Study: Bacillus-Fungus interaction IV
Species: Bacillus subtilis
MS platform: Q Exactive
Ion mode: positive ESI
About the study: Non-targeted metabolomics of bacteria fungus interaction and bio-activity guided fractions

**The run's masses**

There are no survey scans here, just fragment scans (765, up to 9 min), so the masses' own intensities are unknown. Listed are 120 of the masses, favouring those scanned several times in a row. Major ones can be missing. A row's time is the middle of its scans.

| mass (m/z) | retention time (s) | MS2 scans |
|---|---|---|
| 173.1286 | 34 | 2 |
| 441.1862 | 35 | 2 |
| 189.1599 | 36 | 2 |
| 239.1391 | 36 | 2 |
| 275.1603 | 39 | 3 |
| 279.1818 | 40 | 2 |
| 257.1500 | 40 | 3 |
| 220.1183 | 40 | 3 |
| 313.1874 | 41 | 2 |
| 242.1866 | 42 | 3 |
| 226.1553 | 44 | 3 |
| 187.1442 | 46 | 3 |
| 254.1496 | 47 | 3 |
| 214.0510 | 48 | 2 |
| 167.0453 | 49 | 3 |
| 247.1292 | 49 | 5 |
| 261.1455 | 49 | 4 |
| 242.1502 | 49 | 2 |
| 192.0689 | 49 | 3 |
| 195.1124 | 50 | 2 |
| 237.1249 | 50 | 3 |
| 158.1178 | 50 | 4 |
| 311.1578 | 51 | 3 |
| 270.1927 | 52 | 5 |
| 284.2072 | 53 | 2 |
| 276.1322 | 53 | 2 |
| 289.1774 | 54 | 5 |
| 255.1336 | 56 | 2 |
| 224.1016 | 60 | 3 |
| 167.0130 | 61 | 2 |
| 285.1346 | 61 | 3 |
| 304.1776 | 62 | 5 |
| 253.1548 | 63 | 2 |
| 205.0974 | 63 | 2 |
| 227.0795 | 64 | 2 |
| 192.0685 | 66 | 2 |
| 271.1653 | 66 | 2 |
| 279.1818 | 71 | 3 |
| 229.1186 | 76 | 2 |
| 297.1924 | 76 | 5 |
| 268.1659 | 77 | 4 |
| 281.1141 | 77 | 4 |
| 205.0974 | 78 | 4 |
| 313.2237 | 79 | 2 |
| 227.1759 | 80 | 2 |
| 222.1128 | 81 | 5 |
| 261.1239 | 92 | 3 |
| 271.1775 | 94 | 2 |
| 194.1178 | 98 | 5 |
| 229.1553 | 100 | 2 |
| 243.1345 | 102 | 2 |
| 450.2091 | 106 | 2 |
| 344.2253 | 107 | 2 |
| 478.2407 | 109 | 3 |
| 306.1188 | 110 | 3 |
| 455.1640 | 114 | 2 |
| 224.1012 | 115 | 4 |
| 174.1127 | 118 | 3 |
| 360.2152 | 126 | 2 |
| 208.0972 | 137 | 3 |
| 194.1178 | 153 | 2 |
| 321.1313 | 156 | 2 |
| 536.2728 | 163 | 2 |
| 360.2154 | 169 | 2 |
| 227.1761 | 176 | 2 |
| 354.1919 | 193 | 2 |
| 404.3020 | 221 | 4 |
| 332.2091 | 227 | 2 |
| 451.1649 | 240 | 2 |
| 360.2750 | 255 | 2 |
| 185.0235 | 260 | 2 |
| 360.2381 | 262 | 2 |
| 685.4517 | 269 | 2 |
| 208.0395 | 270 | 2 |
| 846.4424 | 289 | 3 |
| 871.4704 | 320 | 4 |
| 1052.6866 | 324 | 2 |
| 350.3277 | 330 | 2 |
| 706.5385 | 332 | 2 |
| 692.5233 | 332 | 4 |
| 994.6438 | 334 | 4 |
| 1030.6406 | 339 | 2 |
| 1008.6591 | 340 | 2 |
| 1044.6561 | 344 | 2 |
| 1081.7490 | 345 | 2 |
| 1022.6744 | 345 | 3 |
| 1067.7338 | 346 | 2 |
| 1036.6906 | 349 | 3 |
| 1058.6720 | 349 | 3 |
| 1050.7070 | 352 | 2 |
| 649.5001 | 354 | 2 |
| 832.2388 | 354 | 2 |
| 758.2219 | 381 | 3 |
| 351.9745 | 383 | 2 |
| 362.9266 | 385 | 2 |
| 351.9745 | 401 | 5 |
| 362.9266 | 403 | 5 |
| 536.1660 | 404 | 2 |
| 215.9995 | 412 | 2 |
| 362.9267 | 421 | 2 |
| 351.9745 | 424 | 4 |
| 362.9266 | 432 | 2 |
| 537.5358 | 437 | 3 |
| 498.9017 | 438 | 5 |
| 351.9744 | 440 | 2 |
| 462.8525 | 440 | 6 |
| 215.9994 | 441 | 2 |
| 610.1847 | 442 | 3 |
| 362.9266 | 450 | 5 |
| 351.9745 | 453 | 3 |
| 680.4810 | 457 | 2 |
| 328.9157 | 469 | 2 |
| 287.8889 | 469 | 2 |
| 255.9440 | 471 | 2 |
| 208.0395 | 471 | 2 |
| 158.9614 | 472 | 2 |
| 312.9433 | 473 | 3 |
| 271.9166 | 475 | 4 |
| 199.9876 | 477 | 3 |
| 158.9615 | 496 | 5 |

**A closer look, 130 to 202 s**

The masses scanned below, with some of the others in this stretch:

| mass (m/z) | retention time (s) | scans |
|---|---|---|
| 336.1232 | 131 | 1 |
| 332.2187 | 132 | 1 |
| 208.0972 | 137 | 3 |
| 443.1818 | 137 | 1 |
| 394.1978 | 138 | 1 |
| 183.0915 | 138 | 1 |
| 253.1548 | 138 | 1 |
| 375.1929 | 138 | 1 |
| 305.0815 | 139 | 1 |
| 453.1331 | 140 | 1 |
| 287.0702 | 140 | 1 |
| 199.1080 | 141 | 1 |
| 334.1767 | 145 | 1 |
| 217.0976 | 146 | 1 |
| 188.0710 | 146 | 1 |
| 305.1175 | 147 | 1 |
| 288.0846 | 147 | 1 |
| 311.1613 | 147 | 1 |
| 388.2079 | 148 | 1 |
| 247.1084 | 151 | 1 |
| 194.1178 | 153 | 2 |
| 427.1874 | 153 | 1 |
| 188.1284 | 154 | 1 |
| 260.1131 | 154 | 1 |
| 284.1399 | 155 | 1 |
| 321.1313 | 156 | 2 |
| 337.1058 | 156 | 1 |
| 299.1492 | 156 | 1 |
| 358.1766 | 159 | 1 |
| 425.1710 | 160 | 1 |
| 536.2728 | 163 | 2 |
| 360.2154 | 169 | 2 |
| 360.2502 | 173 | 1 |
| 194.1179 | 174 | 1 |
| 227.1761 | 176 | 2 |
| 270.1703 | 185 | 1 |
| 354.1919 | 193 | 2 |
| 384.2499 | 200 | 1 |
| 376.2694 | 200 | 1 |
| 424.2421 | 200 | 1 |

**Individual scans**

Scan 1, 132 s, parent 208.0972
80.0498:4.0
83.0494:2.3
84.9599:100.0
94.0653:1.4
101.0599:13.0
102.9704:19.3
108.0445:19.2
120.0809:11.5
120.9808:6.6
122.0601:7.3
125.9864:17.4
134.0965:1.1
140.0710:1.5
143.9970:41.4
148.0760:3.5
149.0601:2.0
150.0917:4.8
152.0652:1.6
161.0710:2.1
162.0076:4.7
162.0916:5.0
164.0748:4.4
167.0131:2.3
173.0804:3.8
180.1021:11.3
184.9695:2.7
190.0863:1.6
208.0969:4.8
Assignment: Reads as calcium adduct ion (CaC5H18N3O3+). (p = 0.67)

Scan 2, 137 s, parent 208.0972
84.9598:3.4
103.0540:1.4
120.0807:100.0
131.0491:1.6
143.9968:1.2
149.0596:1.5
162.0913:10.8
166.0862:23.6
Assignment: N-acetylphenylalanine, C11H13NO3, [M+H]+, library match (level 2). SMILES CC(=O)NC(Cc1ccccc1)C(=O)O.
Assigned peaks:
  166.0862 = C9H12NO2+
  162.0913 = C10H12NO+
  149.0596 = C9H9O2+
  131.0491 = C9H7O+
  120.0807 = C8H10N+ phenylalanine immonium
  103.0540 = C8H7+

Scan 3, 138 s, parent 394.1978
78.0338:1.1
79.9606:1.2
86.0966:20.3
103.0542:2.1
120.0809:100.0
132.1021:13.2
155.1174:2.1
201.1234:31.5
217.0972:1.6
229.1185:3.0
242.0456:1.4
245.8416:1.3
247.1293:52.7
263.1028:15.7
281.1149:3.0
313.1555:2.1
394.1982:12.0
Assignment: Ion C19H28N3O6+, likely [M+H]+ of C19H27N3O6; structure open. (p = 0.96). Likely class: Polypeptides.
Chance of each structure for C19H27N3O6 [M+H]+:
  Phe-Asp-Ile, CCC(C)C(NC(=O)C(CC(=O)O)NC(=O)C(N)Cc1ccccc1)C(=O)O (19%)
  Phe-Asp-Leu, CC(C)CC(NC(=O)C(CC(=O)O)NC(=O)C(N)Cc1ccccc1)C(=O)O (13%)
  something else (68%)
Assigned peaks:
  394.1982 = precursor
  263.1028 = C13H15N2O4+
  247.1293 = C10H19N2O5+
  201.1234 = C9H17N2O3+
  132.1021 = C6H14NO2+
  120.0809 = C8H10N+
  86.0966 = C5H12N+

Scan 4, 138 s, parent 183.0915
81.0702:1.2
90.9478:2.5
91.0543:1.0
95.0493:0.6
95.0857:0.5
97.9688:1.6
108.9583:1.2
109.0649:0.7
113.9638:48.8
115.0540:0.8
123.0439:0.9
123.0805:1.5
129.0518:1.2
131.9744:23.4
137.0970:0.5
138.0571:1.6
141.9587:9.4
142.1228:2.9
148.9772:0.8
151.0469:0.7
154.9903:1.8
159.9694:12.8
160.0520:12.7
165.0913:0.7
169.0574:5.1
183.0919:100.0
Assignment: Tentative composition C12H11N2+. The call may need more than this one scan.

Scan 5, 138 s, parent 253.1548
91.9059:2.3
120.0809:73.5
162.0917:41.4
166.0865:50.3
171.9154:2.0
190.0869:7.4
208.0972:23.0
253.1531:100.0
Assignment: [M+NH4]+ of C13H17NO3, probably Phe-C4:0, CCCC(=O)NC(Cc1ccccc1)C(=O)O. (p = 0.76).
Chance of each structure for C13H17NO3 [M+NH4]+:
  Phe-C4:0, CCCC(=O)NC(Cc1ccccc1)C(=O)O (76%)
  something else (24%)
Assigned peaks:
  253.1531 = precursor
  208.0972 = C11H14NO3+
  190.0869 = C11H12NO2+
  166.0865 = C9H12NO2+
  162.0917 = C10H12NO+
  120.0809 = C8H10N+ phenylalanine immonium

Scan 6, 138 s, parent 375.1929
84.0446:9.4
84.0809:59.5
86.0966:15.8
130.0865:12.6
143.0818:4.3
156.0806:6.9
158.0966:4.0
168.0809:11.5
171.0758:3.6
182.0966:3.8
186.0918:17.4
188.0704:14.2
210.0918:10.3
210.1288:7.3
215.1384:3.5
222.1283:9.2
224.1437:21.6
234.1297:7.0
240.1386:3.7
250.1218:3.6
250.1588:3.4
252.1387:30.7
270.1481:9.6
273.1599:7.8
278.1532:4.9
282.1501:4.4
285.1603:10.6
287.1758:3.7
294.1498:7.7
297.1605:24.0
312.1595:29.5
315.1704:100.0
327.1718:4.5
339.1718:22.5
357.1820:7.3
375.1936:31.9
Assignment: Ion C20H27N2O5+, likely [M+H]+ of C20H26N2O5; structure open. (p = 0.88).
Assigned peaks:
  375.1936 = precursor
  357.1820 = C20H25N2O4+
  339.1718 = C20H23N2O3+
  327.1718 = C19H23N2O3+
  315.1704 = C18H23N2O3+
  312.1595 = C19H22NO3+
  297.1605 = C18H21N2O2+
  294.1498 = C19H20NO2+
  285.1603 = C17H21N2O2+
  282.1501 = C18H20NO2+
  278.1532 = C19H20NO+
  273.1599 = C16H21N2O2+
  270.1481 = C17H20NO2+
  252.1387 = C17H18NO+
  234.1297 = C17H16N+
  224.1437 = C16H18N+
  222.1283 = C16H16N+
  210.1288 = C15H16N+
  210.0918 = C14H12NO+
  188.0704 = C11H10NO2+
  186.0918 = C12H12NO+
  168.0809 = C12H10N+
  156.0806 = C11H10N+
  143.0818 = C6H11N2O2+
  130.0865 = C6H12NO2+
  86.0966 = C5H12N+
  84.0809 = C5H10N+
  84.0446 = C4H6NO+

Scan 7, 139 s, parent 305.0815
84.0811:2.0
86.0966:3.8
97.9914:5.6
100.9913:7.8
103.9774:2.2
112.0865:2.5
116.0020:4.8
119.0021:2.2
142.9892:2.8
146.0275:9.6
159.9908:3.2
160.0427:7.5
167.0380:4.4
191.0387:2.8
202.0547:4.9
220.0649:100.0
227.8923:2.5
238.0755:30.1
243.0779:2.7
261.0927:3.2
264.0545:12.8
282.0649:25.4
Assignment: No formula scored well. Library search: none.

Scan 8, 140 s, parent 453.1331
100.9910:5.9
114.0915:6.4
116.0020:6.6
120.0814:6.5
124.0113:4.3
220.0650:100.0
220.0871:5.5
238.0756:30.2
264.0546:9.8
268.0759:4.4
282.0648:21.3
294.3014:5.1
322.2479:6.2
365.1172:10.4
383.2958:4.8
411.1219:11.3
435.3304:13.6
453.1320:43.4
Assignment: Losses from the precursor: C2H2O to 411.1219. Fragments with one fitting formula: 120.0814 C8H10N+. No formula scored well. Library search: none.

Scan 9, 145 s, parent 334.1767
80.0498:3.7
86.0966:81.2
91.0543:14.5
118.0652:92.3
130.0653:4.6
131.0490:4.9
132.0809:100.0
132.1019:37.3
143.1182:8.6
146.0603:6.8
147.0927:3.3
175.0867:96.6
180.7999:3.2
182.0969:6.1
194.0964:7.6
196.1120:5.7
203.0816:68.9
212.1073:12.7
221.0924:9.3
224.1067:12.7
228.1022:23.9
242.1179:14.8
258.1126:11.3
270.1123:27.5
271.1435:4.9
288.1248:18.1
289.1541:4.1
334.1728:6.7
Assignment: Ion C17H24N3O4+, likely [M+H]+ of C17H23N3O4; structure open. (p = 0.79). Likely class: Carboxylic acids and derivatives.
Assigned peaks:
  334.1728 = precursor
  289.1541 = C16H21N2O3+
  288.1248 = C16H18NO4+
  271.1435 = C16H19N2O2+
  270.1123 = C16H16NO3+
  258.1126 = C15H16NO3+
  242.1179 = C15H16NO2+
  228.1022 = C14H14NO2+
  224.1067 = C15H14NO+
  221.0924 = C11H13N2O3+
  212.1073 = C14H14NO+
  203.0816 = C11H11N2O2+
  196.1120 = C14H14N+
  194.0964 = C14H12N+
  182.0969 = C13H12N+
  175.0867 = C10H11N2O+
  146.0603 = C9H8NO+
  143.1182 = C7H15N2O+
  132.1019 = C6H14NO2+
  132.0809 = C9H10N+
  131.0490 = C9H7O+
  130.0653 = C9H8N+
  118.0652 = C8H8N+
  91.0543 = C7H7+
  86.0966 = C5H12N+

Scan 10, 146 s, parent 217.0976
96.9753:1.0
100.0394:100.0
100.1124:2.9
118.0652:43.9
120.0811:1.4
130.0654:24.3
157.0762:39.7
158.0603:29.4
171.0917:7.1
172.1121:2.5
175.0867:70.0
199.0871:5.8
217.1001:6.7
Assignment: [M+H]+ of C12H12N2O2, probably N-Acetyl-beta-oxotryptamine, CC(=O)NCC(=O)c1c[nH]c2ccccc12. (p = 0.71). Likely class: Indoles and derivatives.
Chance of each structure for C12H12N2O2 [M+H]+:
  N-Acetyl-beta-oxotryptamine, CC(=O)NCC(=O)c1c[nH]c2ccccc12 (71%)
  N-[(1S)-1-(1H-indol-3-yl)-2-oxoethyl]acetamide, CC(=O)NC(C=O)c1c[nH]c2ccccc12 (4%)
  something else (25%)
Assigned peaks:
  199.0871 = C12H11N2O+
  175.0867 = C10H11N2O+
  171.0917 = C11H11N2+
  158.0603 = C10H8NO+
  157.0762 = C10H9N2+
  130.0654 = C9H8N+ indolylmethyl (quinolinium)
  118.0652 = C8H8N+
  100.0394 = C4H6NO2+

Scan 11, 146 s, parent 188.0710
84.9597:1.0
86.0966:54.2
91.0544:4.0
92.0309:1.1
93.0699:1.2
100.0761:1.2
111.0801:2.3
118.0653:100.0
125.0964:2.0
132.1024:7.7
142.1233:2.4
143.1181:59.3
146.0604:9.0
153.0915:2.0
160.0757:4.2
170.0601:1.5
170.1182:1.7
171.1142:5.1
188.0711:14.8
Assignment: The ion is C11H10NO2+.

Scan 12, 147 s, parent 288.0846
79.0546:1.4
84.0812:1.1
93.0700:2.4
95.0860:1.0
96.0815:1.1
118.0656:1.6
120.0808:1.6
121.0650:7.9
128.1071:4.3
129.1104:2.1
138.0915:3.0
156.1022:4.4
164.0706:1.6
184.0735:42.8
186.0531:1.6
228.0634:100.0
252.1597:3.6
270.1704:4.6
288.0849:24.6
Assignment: Losses from the precursor: C2H4O2 to 228.0634. Ranked ion formulas (unconfirmed): C8H19NO8P+ 0.30; C13H15NNaO5+ 0.11. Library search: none.

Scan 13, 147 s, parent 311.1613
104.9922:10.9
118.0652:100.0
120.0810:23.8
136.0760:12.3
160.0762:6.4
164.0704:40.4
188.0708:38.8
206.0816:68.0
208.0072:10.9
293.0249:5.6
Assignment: Tentative composition C15H23N2O5+. (p = 0.57).
Assigned peaks:
  206.0816 = C11H12NO3+
  164.0704 = C9H10NO2+
  160.0762 = C10H10NO+
  136.0760 = C8H10NO+
  120.0810 = C8H10N+
  118.0652 = C8H8N+

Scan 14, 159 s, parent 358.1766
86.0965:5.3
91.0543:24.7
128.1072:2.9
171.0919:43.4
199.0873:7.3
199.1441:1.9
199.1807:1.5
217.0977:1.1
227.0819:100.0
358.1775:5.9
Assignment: Ion C19H24N3O4+, likely [M+H]+ of C19H23N3O4; structure open. (p = 0.74). Likely class: Carboxylic acids and derivatives.
Assigned peaks:
  358.1775 = precursor
  227.0819 = C13H11N2O2+
  199.0873 = C12H11N2O+
  171.0919 = C11H11N2+
  91.0543 = C7H7+
  86.0965 = C5H12N+

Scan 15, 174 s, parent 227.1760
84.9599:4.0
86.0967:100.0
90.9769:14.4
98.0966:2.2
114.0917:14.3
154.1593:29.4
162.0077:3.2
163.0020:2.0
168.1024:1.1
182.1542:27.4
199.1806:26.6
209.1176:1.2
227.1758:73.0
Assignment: Ion C12H23N2O2+, likely [M+H]+ of C12H22N2O2; structure open. (p = 0.97). Likely class: Carboxylic acids and derivatives.
Chance of each structure for C12H22N2O2 [M+H]+:
  Cyclo(L-leucyl-leucyl), CC(C)CC1NC(=O)C(CC(C)C)NC1=O (51%)
  Cyclo-(Leu-Ile), CCC(C)C1N=C(O)C(CC(C)C)N=C1O (4%)
  something else (45%)
Assigned peaks:
  227.1758 = precursor
  199.1806 = C11H23N2O+
  182.1542 = C11H20NO+
  154.1593 = C10H20N+
  114.0917 = C6H12NO+
  86.0967 = C5H12N+

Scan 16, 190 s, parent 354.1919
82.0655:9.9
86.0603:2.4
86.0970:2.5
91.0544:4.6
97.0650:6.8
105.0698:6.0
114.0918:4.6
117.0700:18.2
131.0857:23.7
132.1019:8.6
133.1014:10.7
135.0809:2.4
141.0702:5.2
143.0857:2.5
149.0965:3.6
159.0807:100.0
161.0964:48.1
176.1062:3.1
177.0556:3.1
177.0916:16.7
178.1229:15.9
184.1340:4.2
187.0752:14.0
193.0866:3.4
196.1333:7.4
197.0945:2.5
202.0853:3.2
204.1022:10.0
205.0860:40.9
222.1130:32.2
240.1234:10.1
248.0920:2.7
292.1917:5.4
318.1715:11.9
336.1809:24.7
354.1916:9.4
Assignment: Ion C18H28NO6+, likely [M+H]+ of C18H27NO6; structure open. (p = 0.76).
Assigned peaks:
  354.1916 = precursor
  336.1809 = C18H26NO5+
  318.1715 = C18H24NO4+
  292.1917 = C17H26NO3+
  240.1234 = C12H18NO4+
  222.1130 = C12H16NO3+
  205.0860 = C12H13O3+
  204.1022 = C12H14NO2+
  196.1333 = C11H18NO2+
  187.0752 = C12H11O2+
  184.1340 = C10H18NO2+
  178.1229 = C11H16NO+
  177.0916 = C11H13O2+
  161.0964 = C11H13O+
  159.0807 = C11H11O+
  141.0702 = C11H9+
  133.1014 = C10H13+
  132.1019 = C6H14NO2+
  131.0857 = C10H11+
  117.0700 = C9H9+
  114.0918 = C6H12NO+
  105.0698 = C8H9+
  97.0650 = C6H9O+
  91.0544 = C7H7+
  82.0655 = C5H8N+

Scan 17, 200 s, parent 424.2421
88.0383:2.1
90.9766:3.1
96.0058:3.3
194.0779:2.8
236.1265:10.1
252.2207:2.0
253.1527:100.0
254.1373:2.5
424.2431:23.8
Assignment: [M+Na]+ of C19H35N3O6; a weak lead is CCOC(=O)C(C)NC(=O)C(CC(C)C)NC(=O)C(CC(=O)NO)CC(C)C or something close to it. (p = 0.65).
Assigned peaks:
  424.2431 = precursor
  253.1527 = C11H22N2NaO3+
  236.1265 = C11H19NNaO3+

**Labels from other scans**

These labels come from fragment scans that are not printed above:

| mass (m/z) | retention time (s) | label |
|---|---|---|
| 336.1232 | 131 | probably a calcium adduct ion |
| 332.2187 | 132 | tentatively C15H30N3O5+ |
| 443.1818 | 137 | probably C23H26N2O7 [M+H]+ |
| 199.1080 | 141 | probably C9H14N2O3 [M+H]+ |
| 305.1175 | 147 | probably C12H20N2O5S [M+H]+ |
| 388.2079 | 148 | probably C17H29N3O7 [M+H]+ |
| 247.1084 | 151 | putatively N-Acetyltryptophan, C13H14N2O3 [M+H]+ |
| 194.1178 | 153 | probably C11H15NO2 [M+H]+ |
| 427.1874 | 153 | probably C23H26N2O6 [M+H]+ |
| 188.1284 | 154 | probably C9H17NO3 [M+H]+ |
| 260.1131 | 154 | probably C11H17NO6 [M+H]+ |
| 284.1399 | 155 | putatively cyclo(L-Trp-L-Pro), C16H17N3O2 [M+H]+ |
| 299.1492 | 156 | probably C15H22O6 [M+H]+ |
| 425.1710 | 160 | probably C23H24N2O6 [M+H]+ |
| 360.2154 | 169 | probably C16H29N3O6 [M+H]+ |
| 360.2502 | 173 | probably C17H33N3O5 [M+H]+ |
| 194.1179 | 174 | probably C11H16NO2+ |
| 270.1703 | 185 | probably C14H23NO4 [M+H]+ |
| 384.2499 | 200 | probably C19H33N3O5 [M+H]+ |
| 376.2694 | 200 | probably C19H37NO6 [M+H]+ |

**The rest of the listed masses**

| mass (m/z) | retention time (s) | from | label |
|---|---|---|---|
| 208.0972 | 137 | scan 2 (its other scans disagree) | putatively N-acetylphenylalanine, C11H13NO3 [M+H]+ |
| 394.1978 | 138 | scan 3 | probably C19H27N3O6 [M+H]+ |
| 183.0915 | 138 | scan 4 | tentatively C12H11N2+ |
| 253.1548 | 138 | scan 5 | likely Phe-C4:0, C13H17NO3 [M+NH4]+ |
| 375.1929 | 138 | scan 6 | probably C20H26N2O5 [M+H]+ |
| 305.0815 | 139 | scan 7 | unknown |
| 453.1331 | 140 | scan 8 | unknown |
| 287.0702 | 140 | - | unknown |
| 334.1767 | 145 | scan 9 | probably C17H23N3O4 [M+H]+ |
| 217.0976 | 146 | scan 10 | likely N-Acetyl-beta-oxotryptamine, C12H12N2O2 [M+H]+ |
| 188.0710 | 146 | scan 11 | probably C11H10NO2+ |
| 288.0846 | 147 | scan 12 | unknown |
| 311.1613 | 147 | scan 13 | tentatively C15H23N2O5+ |
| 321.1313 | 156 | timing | probably [M+Na]+ of the molecule that gives 299.1492 (C15H22O6) |
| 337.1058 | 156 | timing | probably [M+K]+ of the molecule that gives 299.1492 (C15H22O6) |
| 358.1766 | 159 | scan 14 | probably C19H23N3O4 [M+H]+ |
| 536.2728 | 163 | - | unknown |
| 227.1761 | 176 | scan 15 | probably C12H22N2O2 [M+H]+ |
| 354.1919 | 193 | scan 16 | probably C18H27NO6 [M+H]+ |
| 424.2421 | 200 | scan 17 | tentatively CCOC(=O)C(C)NC(=O)C(CC(C)C)NC(=O)C(CC(=O)NO)CC(C)C or an isomer, C19H35N3O6 [M+Na]+ |

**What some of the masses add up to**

- At 156 s, 3 masses probably come from one molecule, C15H22O6: 299.1492 [M+H]+, 321.1313 [M+Na]+ and 337.1058 [M+K]+.